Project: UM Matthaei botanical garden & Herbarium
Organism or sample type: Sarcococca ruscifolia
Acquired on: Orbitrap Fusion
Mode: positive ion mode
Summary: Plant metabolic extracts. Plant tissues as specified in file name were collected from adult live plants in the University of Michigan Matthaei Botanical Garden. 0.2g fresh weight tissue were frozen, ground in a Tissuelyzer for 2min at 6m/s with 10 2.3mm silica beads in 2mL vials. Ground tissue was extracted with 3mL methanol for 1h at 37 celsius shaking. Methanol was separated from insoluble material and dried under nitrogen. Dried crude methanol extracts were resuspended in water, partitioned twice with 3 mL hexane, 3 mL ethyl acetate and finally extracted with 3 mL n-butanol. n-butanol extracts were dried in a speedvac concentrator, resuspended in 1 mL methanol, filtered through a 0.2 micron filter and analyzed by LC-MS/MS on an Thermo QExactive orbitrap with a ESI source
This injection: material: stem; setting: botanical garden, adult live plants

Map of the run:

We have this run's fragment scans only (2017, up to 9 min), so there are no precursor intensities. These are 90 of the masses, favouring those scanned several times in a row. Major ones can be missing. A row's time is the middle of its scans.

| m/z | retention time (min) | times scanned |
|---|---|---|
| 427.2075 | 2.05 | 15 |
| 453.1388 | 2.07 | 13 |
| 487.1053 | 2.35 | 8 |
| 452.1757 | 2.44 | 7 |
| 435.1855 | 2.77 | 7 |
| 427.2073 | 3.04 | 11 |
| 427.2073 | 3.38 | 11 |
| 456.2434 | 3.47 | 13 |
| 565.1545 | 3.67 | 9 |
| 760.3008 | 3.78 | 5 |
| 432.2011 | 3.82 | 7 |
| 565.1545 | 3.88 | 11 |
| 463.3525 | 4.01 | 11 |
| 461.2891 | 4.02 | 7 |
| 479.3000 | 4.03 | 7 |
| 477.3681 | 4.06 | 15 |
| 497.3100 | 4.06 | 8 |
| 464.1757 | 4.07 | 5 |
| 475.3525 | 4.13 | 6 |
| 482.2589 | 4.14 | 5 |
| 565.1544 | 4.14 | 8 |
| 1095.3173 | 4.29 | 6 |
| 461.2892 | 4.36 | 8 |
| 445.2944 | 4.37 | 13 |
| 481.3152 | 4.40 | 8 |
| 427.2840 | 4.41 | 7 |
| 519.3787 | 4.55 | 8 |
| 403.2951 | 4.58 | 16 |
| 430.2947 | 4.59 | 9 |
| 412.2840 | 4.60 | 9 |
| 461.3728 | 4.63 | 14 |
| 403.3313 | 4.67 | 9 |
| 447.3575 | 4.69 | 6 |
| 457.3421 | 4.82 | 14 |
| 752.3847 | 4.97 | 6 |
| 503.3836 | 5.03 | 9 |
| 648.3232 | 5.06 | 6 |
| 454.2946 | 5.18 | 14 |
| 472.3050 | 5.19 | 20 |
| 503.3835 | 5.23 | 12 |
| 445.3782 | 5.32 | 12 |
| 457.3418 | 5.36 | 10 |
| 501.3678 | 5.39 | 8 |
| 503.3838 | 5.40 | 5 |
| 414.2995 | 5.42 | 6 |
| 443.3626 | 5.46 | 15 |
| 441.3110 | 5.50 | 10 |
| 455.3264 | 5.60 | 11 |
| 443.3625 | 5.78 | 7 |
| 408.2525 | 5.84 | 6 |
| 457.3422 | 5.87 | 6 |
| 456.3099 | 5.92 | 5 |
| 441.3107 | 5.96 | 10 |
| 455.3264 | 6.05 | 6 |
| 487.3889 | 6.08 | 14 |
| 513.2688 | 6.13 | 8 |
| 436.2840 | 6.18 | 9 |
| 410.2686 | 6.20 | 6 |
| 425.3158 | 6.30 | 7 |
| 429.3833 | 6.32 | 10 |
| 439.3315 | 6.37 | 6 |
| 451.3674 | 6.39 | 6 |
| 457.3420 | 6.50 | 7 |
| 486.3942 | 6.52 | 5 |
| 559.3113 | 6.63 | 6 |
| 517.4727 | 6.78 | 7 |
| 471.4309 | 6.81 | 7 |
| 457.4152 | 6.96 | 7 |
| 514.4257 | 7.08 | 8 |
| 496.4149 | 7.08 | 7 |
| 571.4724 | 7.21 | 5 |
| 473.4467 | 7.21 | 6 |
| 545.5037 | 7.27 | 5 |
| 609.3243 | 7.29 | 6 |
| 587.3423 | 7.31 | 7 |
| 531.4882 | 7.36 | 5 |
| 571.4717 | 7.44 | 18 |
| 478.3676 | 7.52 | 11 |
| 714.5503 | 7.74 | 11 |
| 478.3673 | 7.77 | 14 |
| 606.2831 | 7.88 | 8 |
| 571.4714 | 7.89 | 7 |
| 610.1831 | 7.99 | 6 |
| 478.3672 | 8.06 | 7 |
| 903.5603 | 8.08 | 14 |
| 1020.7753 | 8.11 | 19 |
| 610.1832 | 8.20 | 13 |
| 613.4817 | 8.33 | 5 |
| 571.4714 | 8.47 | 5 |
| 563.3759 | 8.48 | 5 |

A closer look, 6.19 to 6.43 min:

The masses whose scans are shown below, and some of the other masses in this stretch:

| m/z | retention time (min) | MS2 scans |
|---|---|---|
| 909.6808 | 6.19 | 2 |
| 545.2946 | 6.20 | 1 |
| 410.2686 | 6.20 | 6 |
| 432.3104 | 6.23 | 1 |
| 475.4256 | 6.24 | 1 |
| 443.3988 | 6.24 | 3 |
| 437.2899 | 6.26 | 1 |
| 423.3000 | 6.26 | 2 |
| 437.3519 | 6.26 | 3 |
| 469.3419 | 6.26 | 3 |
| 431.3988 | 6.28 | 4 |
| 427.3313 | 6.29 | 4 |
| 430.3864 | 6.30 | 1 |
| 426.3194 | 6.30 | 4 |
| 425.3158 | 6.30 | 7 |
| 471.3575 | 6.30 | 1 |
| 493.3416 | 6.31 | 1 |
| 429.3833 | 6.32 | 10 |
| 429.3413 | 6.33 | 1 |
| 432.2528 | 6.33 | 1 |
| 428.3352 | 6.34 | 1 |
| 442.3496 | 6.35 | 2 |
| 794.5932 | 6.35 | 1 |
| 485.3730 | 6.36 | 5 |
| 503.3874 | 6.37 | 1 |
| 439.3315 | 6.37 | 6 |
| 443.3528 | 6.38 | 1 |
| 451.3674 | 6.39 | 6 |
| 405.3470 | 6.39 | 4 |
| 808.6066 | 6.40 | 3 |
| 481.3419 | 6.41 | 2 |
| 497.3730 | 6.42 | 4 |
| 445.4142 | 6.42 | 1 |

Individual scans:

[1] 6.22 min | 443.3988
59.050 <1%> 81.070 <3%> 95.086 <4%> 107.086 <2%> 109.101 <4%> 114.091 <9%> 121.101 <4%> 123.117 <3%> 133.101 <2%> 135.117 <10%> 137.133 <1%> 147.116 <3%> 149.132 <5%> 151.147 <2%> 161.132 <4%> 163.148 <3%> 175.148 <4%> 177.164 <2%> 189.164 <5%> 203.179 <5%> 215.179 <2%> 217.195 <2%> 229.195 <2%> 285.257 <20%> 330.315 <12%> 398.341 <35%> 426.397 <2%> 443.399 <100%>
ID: C29H51N2O+; most likely C29H50N2O as [M+H]+. No structure assigned. Class: Steroids and steroid derivatives.
Peak formulas, by exact mass: 81.070 C6H9+; 95.086 C7H11+; 107.086 C8H11+; 109.101 C8H13+; 114.091 C6H12NO+; 121.101 C9H13+; 123.117 C9H15+; 133.101 C10H13+; 135.117 C10H15+; 147.116 C11H15+; 149.132 C11H17+; 151.147 C11H19+; 161.132 C12H17+; 163.148 C12H19+; 175.148 C13H19+; 177.164 C13H21+; 189.164 C14H21+; 203.179 C15H23+; 215.179 C16H23+; 217.195 C16H25+; 229.195 C17H25+; 285.257 C21H33+; 330.315 C23H40N+; 398.341 C27H44NO+ (C2H7N lost); 443.399 C29H51N2O+ (precursor)
Possible structures for C29H50N2O [M+H]+ (probability): Pachysamine B, CC(C)=CC(=O)N(C)C1CCC2(C)C(CCC3C2CCC2(C)C3CCC2C(C)N(C)C)C1: 0.50; not listed: 0.50

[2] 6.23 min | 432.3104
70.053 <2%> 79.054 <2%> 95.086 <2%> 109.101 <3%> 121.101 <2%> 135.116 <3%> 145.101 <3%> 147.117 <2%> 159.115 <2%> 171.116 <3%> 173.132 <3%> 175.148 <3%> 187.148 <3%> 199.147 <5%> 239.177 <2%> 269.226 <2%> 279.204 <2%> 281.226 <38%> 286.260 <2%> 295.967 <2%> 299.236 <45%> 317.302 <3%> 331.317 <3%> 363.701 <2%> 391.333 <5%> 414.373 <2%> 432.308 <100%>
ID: Best ion formula, uncertain: C26H42NO4+.
Peak formulas, by exact mass: 79.054 C6H7+; 109.101 C8H13+; 121.101 C9H13+; 135.116 C10H15+; 145.101 C11H13+; 147.117 C11H15+; 173.132 C13H17+; 175.148 C13H19+; 187.148 C14H19+; 199.147 C15H19+; 269.226 C20H29+; 281.226 C21H29+; 299.236 C21H31O+; 432.308 C26H42NO4+ (precursor)

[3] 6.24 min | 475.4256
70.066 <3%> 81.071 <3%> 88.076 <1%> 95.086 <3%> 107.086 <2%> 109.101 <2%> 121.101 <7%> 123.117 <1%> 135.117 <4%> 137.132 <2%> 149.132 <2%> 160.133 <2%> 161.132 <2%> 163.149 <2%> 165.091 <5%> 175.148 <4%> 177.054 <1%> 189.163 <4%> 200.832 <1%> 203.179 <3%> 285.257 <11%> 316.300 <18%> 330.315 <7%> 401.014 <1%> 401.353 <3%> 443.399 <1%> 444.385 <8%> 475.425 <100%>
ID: Best ion formula, uncertain: C30H55N2O2+.
Peak formulas, by exact mass: 70.066 C4H8N+; 81.071 C6H9+; 88.076 C4H10NO+; 95.086 C7H11+; 107.086 C8H11+; 109.101 C8H13+; 121.101 C9H13+; 123.117 C9H15+; 135.117 C10H15+; 137.132 C10H17+; 149.132 C11H17+; 160.133 C8H18NO2+; 161.132 C12H17+; 163.149 C12H19+; 165.091 C10H13O2+; 175.148 C13H19+; 189.163 C14H21+; 203.179 C15H23+; 285.257 C21H33+; 316.300 C22H38N+; 330.315 C23H40N+; 401.353 C26H45N2O+ (C4H10O lost); 443.399 C29H51N2O+ (CH4O lost); 475.425 C30H55N2O2+ (precursor)

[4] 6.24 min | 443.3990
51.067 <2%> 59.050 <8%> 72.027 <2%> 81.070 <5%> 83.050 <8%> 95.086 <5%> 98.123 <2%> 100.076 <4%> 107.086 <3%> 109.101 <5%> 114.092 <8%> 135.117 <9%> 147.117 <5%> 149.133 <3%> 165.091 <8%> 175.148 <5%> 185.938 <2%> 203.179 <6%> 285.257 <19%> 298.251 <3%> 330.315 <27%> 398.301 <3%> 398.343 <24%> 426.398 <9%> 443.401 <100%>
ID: C29H51N2O+; most likely C29H50N2O as [M+H]+. No structure assigned. Class: Steroids and steroid derivatives.
Peak formulas, by exact mass: 59.050 C3H7O+; 81.070 C6H9+; 83.050 C5H7O+; 95.086 C7H11+; 100.076 C5H10NO+; 107.086 C8H11+; 109.101 C8H13+; 114.092 C6H12NO+; 135.117 C10H15+; 147.117 C11H15+; 149.133 C11H17+; 175.148 C13H19+; 203.179 C15H23+; 285.257 C21H33+; 330.315 C23H40N+; 426.398 C29H50N2+•; 443.401 C29H51N2O+ (precursor)
Possible structures for C29H50N2O [M+H]+ (probability): Pachysamine B, CC(C)=CC(=O)N(C)C1CCC2(C)C(CCC3C2CCC2(C)C3CCC2C(C)N(C)C)C1: 0.50; not listed: 0.50

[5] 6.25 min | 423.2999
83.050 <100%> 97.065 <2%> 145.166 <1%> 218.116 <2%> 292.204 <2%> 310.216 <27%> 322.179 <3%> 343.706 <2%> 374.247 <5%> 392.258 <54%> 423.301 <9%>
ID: C27H39N2O2+; most likely C27H38N2O2 as [M+H]+. No structure assigned. Class: Steroids and steroid derivatives.
Peak formulas, by exact mass: 83.050 C5H7O+; 310.216 C21H28NO+; 374.247 C26H32NO+; 392.258 C26H34NO2+ (CH5N lost); 423.301 C27H39N2O2+ (precursor)
Possible structures for C27H38N2O2 [M+H]+ (probability): CC=C(C)C(=O)NC1=CCC2(C)C(=CCC3C2CCC2(C)C(C(C)NC)=CCC32)C1=O (in silico): 0.11; not listed: 0.89

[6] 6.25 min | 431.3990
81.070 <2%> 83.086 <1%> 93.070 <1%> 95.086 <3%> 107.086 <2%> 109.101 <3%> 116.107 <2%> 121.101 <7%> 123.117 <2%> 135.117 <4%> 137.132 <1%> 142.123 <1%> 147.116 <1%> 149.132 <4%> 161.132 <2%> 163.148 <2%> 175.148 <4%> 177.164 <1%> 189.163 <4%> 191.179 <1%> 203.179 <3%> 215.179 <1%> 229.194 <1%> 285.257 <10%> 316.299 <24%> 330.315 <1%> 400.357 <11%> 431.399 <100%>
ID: C28H51N2O+; most likely C28H50N2O as [M+H]+. No structure assigned. Class: Steroids and steroid derivatives.
Peak formulas, by exact mass: 81.070 C6H9+; 83.086 C6H11+; 95.086 C7H11+; 107.086 C8H11+; 109.101 C8H13+; 116.107 C6H14NO+; 121.101 C9H13+; 123.117 C9H15+; 135.117 C10H15+; 137.132 C10H17+; 142.123 C8H16NO+; 147.116 C11H15+; 149.132 C11H17+; 161.132 C12H17+; 163.148 C12H19+; 175.148 C13H19+; 189.163 C14H21+; 191.179 C14H23+; 203.179 C15H23+; 285.257 C21H33+; 316.299 C22H38N+; 400.357 C27H46NO+ (CH5N lost); 431.399 C28H51N2O+ (precursor)
Possible structures for C28H50N2O [M+H]+ (probability): CNC(C)C1CCC2C3CCC4CC(N(C)C(=O)CC(C)C)CCC4(C)C3CCC12C (in silico): 0.19; not listed: 0.81

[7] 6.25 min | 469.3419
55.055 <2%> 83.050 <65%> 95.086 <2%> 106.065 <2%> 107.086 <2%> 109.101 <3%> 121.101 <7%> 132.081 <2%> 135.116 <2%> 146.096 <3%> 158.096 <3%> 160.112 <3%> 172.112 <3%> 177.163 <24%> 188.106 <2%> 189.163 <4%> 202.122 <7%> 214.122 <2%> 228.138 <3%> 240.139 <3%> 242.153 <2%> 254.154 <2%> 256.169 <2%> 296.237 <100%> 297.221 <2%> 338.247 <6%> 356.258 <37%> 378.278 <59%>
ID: Best ion formula, uncertain: C29H45N2O3+.
Peak formulas, by exact mass: 83.050 C5H7O+; 121.101 C9H13+; 177.163 C13H21+; 189.163 C14H21+; 202.122 C13H16NO+; 296.237 C21H30N+; 338.247 C23H32NO+; 356.258 C23H34NO2+; 378.278 C26H36NO+ (C3H9NO2 lost)

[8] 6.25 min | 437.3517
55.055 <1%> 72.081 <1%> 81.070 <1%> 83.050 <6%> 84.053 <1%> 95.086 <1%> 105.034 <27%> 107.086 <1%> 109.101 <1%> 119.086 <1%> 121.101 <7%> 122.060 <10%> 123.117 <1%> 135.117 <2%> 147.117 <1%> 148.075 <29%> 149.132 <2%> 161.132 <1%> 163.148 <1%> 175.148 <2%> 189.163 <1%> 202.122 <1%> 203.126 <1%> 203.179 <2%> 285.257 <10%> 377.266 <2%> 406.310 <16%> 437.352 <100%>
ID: C29H45N2O+; most likely C29H44N2O as [M+H]+. No structure assigned. Class: Steroids and steroid derivatives.
Peak formulas, by exact mass: 72.081 C4H10N+; 83.050 C5H7O+; 105.034 C7H5O+; 109.101 C8H13+; 121.101 C9H13+; 122.060 C7H8NO+; 135.117 C10H15+; 148.075 C9H10NO+; 149.132 C11H17+; 161.132 C12H17+; 175.148 C13H19+; 189.163 C14H21+; 203.179 C15H23+; 285.257 C21H33+; 406.310 C28H40NO+ (CH5N lost); 437.352 C29H45N2O+ (precursor)
Possible structures for C29H44N2O [M+H]+ (probability): CNC1CCC2(C)C(CCC3C2CCC2(C)C(C(C)NC(=O)c4ccccc4)CCC32)C1 (in silico): 0.13; CNC(C)C1CCC2C3CCC4CC(NC(=O)c5ccccc5)CCC4(C)C3CCC12C: 0.13; not listed: 0.74

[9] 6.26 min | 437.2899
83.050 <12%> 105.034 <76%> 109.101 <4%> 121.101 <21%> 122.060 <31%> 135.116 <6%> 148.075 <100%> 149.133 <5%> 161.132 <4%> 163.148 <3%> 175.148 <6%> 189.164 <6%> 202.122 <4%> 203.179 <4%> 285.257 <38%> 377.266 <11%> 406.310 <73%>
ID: By mass alone: 149.133 C11H17+, 135.116 C10H15+, 122.060 C7H8NO+, 121.101 C9H13+, 83.050 C5H7O+.

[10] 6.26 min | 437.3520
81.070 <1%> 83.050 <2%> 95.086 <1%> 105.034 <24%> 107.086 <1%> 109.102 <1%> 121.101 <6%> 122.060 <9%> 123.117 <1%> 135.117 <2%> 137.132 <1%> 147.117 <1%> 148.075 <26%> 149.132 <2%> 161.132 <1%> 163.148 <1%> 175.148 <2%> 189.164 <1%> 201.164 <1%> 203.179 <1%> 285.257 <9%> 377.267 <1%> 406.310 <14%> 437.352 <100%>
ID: C29H45N2O+; most likely C29H44N2O as [M+H]+. No structure assigned. Class: Steroids and steroid derivatives.
Peak formulas, by exact mass: 83.050 C5H7O+; 105.034 C7H5O+; 109.102 C8H13+; 121.101 C9H13+; 122.060 C7H8NO+; 135.117 C10H15+; 148.075 C9H10NO+; 149.132 C11H17+; 161.132 C12H17+; 175.148 C13H19+; 189.164 C14H21+; 203.179 C15H23+; 285.257 C21H33+; 406.310 C28H40NO+ (CH5N lost); 437.352 C29H45N2O+ (precursor)
Possible structures for C29H44N2O [M+H]+ (probability): CNC1CCC2(C)C(CCC3C2CCC2(C)C(C(C)NC(=O)c4ccccc4)CCC32)C1 (in silico): 0.13; CNC(C)C1CCC2C3CCC4CC(NC(=O)c5ccccc5)CCC4(C)C3CCC12C: 0.13; not listed: 0.74

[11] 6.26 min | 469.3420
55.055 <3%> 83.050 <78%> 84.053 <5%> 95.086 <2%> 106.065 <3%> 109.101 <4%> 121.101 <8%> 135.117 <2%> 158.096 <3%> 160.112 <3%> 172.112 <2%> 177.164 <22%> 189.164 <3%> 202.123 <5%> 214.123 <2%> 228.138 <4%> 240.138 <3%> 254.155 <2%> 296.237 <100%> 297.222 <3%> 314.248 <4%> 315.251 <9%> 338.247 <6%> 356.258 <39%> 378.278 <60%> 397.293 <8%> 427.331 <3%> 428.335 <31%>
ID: Best ion formula, uncertain: C29H45N2O3+.
Peak formulas, by exact mass: 83.050 C5H7O+; 121.101 C9H13+; 177.164 C13H21+; 202.123 C13H16NO+; 228.138 C15H18NO+; 296.237 C21H30N+; 314.248 C21H32NO+; 338.247 C23H32NO+; 356.258 C23H34NO2+; 378.278 C26H36NO+ (C3H9NO2 lost)

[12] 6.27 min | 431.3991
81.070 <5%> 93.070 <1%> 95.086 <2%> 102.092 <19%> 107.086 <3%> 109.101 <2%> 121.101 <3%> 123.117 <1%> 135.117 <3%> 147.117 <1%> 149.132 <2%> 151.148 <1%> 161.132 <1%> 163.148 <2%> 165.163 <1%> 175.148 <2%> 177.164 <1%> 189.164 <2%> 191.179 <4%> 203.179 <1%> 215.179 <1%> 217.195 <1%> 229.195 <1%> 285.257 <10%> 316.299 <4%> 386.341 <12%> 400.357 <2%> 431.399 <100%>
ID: C28H51N2O+; most likely C28H50N2O as [M+H]+. No structure assigned. Class: Steroids and steroid derivatives.
Peak formulas, by exact mass: 81.070 C6H9+; 95.086 C7H11+; 102.092 C5H12NO+; 107.086 C8H11+; 109.101 C8H13+; 121.101 C9H13+; 123.117 C9H15+; 135.117 C10H15+; 147.117 C11H15+; 149.132 C11H17+; 161.132 C12H17+; 163.148 C12H19+; 165.163 C12H21+; 175.148 C13H19+; 177.164 C13H21+; 189.164 C14H21+; 191.179 C14H23+; 203.179 C15H23+; 217.195 C16H25+; 229.195 C17H25+; 285.257 C21H33+; 316.299 C22H38N+; 386.341 C26H44NO+ (C2H7N lost); 400.357 C27H46NO+ (CH5N lost); 431.399 C28H51N2O+ (precursor)

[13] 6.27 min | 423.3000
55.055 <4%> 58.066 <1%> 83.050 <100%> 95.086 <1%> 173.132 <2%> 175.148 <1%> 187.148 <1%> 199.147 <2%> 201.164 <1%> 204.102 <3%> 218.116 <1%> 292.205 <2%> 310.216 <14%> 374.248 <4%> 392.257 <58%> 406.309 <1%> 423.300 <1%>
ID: C27H39N2O2+; most likely C27H38N2O2 as [M+H]+. No structure assigned. Class: Steroids and steroid derivatives.
Peak formulas, by exact mass: 55.055 C4H7+; 83.050 C5H7O+; 310.216 C21H28NO+; 392.257 C26H34NO2+ (CH5N lost); 423.300 C27H39N2O2+ (precursor)
Possible structures for C27H38N2O2 [M+H]+ (probability): CC=C(C)C(=O)NC1=CCC2(C)C(=CCC3C2CCC2(C)C(C(C)NC)=CCC32)C1=O (in silico): 0.11; not listed: 0.89

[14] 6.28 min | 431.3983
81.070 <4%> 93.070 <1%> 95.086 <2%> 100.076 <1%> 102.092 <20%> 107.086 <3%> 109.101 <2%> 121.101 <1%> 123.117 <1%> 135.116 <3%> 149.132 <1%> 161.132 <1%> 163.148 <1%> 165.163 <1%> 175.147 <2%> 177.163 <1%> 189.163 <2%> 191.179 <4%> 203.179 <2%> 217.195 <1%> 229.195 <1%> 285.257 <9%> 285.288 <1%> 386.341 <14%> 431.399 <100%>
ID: C28H51N2O+; most likely C28H50N2O as [M+H]+. No structure assigned. Class: Steroids and steroid derivatives.
Peak formulas, by exact mass: 81.070 C6H9+; 95.086 C7H11+; 102.092 C5H12NO+; 107.086 C8H11+; 109.101 C8H13+; 121.101 C9H13+; 123.117 C9H15+; 135.116 C10H15+; 149.132 C11H17+; 161.132 C12H17+; 163.148 C12H19+; 165.163 C12H21+; 175.147 C13H19+; 189.163 C14H21+; 191.179 C14H23+; 203.179 C15H23+; 285.257 C21H33+; 386.341 C26H44NO+ (C2H7N lost); 431.399 C28H51N2O+ (precursor)

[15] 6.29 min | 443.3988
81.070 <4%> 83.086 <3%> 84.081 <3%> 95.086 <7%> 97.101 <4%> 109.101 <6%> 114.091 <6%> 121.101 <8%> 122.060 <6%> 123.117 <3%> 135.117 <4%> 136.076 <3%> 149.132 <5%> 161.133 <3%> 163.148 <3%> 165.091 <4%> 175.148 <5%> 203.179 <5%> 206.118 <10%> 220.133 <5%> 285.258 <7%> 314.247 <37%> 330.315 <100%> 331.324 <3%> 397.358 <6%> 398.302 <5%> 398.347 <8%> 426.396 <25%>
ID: Candidate ion formulas, none certain: C29H51N2O+, score 0.71. If right, neutral C29H50N2O, [M+H]+. If C29H51N2O+: peaks explained: 397.358 C27H45N2+, 330.315 C23H40N+, 314.247 C21H32NO+, 285.258 C21H33+, 203.179 C15H23+, 175.148 C13H19+, 149.132 C11H17+, 135.117 C10H15+, 122.060 C7H8NO+, 121.101 C9H13+, 114.091 C6H12NO+, 109.101 C8H13+, 97.101 C7H13+, 95.086 C7H11+, 81.070 C6H9+.

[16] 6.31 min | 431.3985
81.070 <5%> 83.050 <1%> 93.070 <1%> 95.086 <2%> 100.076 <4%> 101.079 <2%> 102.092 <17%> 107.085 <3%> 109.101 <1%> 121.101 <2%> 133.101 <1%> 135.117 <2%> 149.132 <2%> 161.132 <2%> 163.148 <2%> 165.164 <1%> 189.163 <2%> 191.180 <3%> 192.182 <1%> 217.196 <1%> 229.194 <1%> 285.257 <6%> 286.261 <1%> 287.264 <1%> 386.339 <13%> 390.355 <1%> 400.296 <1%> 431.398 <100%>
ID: C28H51N2O+; most likely C28H50N2O as [M+H]+. No structure assigned. Class: Steroids and steroid derivatives.
Peak formulas, by exact mass: 81.070 C6H9+; 83.050 C5H7O+; 93.070 C7H9+; 95.086 C7H11+; 100.076 C5H10NO+; 102.092 C5H12NO+; 107.085 C8H11+; 109.101 C8H13+; 121.101 C9H13+; 133.101 C10H13+; 135.117 C10H15+; 149.132 C11H17+; 161.132 C12H17+; 163.148 C12H19+; 165.164 C12H21+; 189.163 C14H21+; 191.180 C14H23+; 217.196 C16H25+; 229.194 C17H25+; 285.257 C21H33+; 431.398 C28H51N2O+ (precursor)

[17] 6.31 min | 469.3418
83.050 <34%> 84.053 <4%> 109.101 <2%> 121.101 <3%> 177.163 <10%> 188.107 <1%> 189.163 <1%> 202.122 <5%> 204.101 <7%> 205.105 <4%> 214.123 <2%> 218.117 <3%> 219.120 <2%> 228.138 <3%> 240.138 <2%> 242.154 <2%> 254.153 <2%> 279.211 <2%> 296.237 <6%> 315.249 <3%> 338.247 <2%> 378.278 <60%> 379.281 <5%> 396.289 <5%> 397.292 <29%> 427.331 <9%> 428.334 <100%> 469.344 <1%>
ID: Best ion formula, uncertain: C29H45N2O3+. Much of the strong signal is not assigned to this ion.

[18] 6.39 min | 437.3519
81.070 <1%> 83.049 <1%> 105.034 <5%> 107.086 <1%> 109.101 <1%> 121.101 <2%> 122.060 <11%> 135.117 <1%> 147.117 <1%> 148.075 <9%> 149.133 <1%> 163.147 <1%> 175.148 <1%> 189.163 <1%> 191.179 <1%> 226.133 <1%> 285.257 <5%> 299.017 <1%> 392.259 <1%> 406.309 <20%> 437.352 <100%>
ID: C29H45N2O+; most likely C29H44N2O as [M+H]+. No structure assigned. Class: Steroids and steroid derivatives.
Peak formulas, by exact mass: 81.070 C6H9+; 105.034 C7H5O+; 107.086 C8H11+; 121.101 C9H13+; 122.060 C7H8NO+; 135.117 C10H15+; 148.075 C9H10NO+; 149.133 C11H17+; 163.147 C12H19+; 175.148 C13H19+; 189.163 C14H21+; 191.179 C14H23+; 285.257 C21H33+; 406.309 C28H40NO+ (CH5N lost); 437.352 C29H45N2O+ (precursor)
Possible structures for C29H44N2O [M+H]+ (probability): CNC1CCC2(C)C(CCC3C2CCC2(C)C(C(C)NC(=O)c4ccccc4)CCC32)C1 (in silico): 0.13; CNC(C)C1CCC2C3CCC4CC(NC(=O)c5ccccc5)CCC4(C)C3CCC12C: 0.13; not listed: 0.74

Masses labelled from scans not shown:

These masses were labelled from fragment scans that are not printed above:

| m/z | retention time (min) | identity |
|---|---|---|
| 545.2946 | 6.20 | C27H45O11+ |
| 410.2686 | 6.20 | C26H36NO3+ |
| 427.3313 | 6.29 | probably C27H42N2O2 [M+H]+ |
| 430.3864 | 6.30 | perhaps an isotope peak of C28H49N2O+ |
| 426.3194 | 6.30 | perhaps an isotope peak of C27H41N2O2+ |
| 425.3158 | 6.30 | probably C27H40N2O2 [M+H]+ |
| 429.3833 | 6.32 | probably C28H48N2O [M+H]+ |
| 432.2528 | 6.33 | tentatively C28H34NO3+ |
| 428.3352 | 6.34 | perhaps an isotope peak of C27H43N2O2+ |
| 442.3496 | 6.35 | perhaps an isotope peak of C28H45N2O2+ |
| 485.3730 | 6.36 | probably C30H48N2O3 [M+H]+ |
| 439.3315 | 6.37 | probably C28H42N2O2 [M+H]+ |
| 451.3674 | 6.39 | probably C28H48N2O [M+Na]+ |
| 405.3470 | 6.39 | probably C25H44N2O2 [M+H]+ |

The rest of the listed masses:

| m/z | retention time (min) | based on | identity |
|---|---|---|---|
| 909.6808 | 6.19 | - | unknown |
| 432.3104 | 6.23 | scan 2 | tentatively C26H42NO4+ |
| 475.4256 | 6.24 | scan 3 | tentatively C30H55N2O2+ |
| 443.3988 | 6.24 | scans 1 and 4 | probably C29H50N2O [M+H]+ |
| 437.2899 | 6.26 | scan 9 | unknown |
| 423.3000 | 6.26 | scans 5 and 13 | probably C27H38N2O2 [M+H]+ |
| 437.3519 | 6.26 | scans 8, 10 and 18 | probably C29H44N2O [M+H]+ |
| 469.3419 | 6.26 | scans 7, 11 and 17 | tentatively C29H45N2O3+ |
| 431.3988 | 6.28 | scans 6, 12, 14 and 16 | probably C28H50N2O [M+H]+ |
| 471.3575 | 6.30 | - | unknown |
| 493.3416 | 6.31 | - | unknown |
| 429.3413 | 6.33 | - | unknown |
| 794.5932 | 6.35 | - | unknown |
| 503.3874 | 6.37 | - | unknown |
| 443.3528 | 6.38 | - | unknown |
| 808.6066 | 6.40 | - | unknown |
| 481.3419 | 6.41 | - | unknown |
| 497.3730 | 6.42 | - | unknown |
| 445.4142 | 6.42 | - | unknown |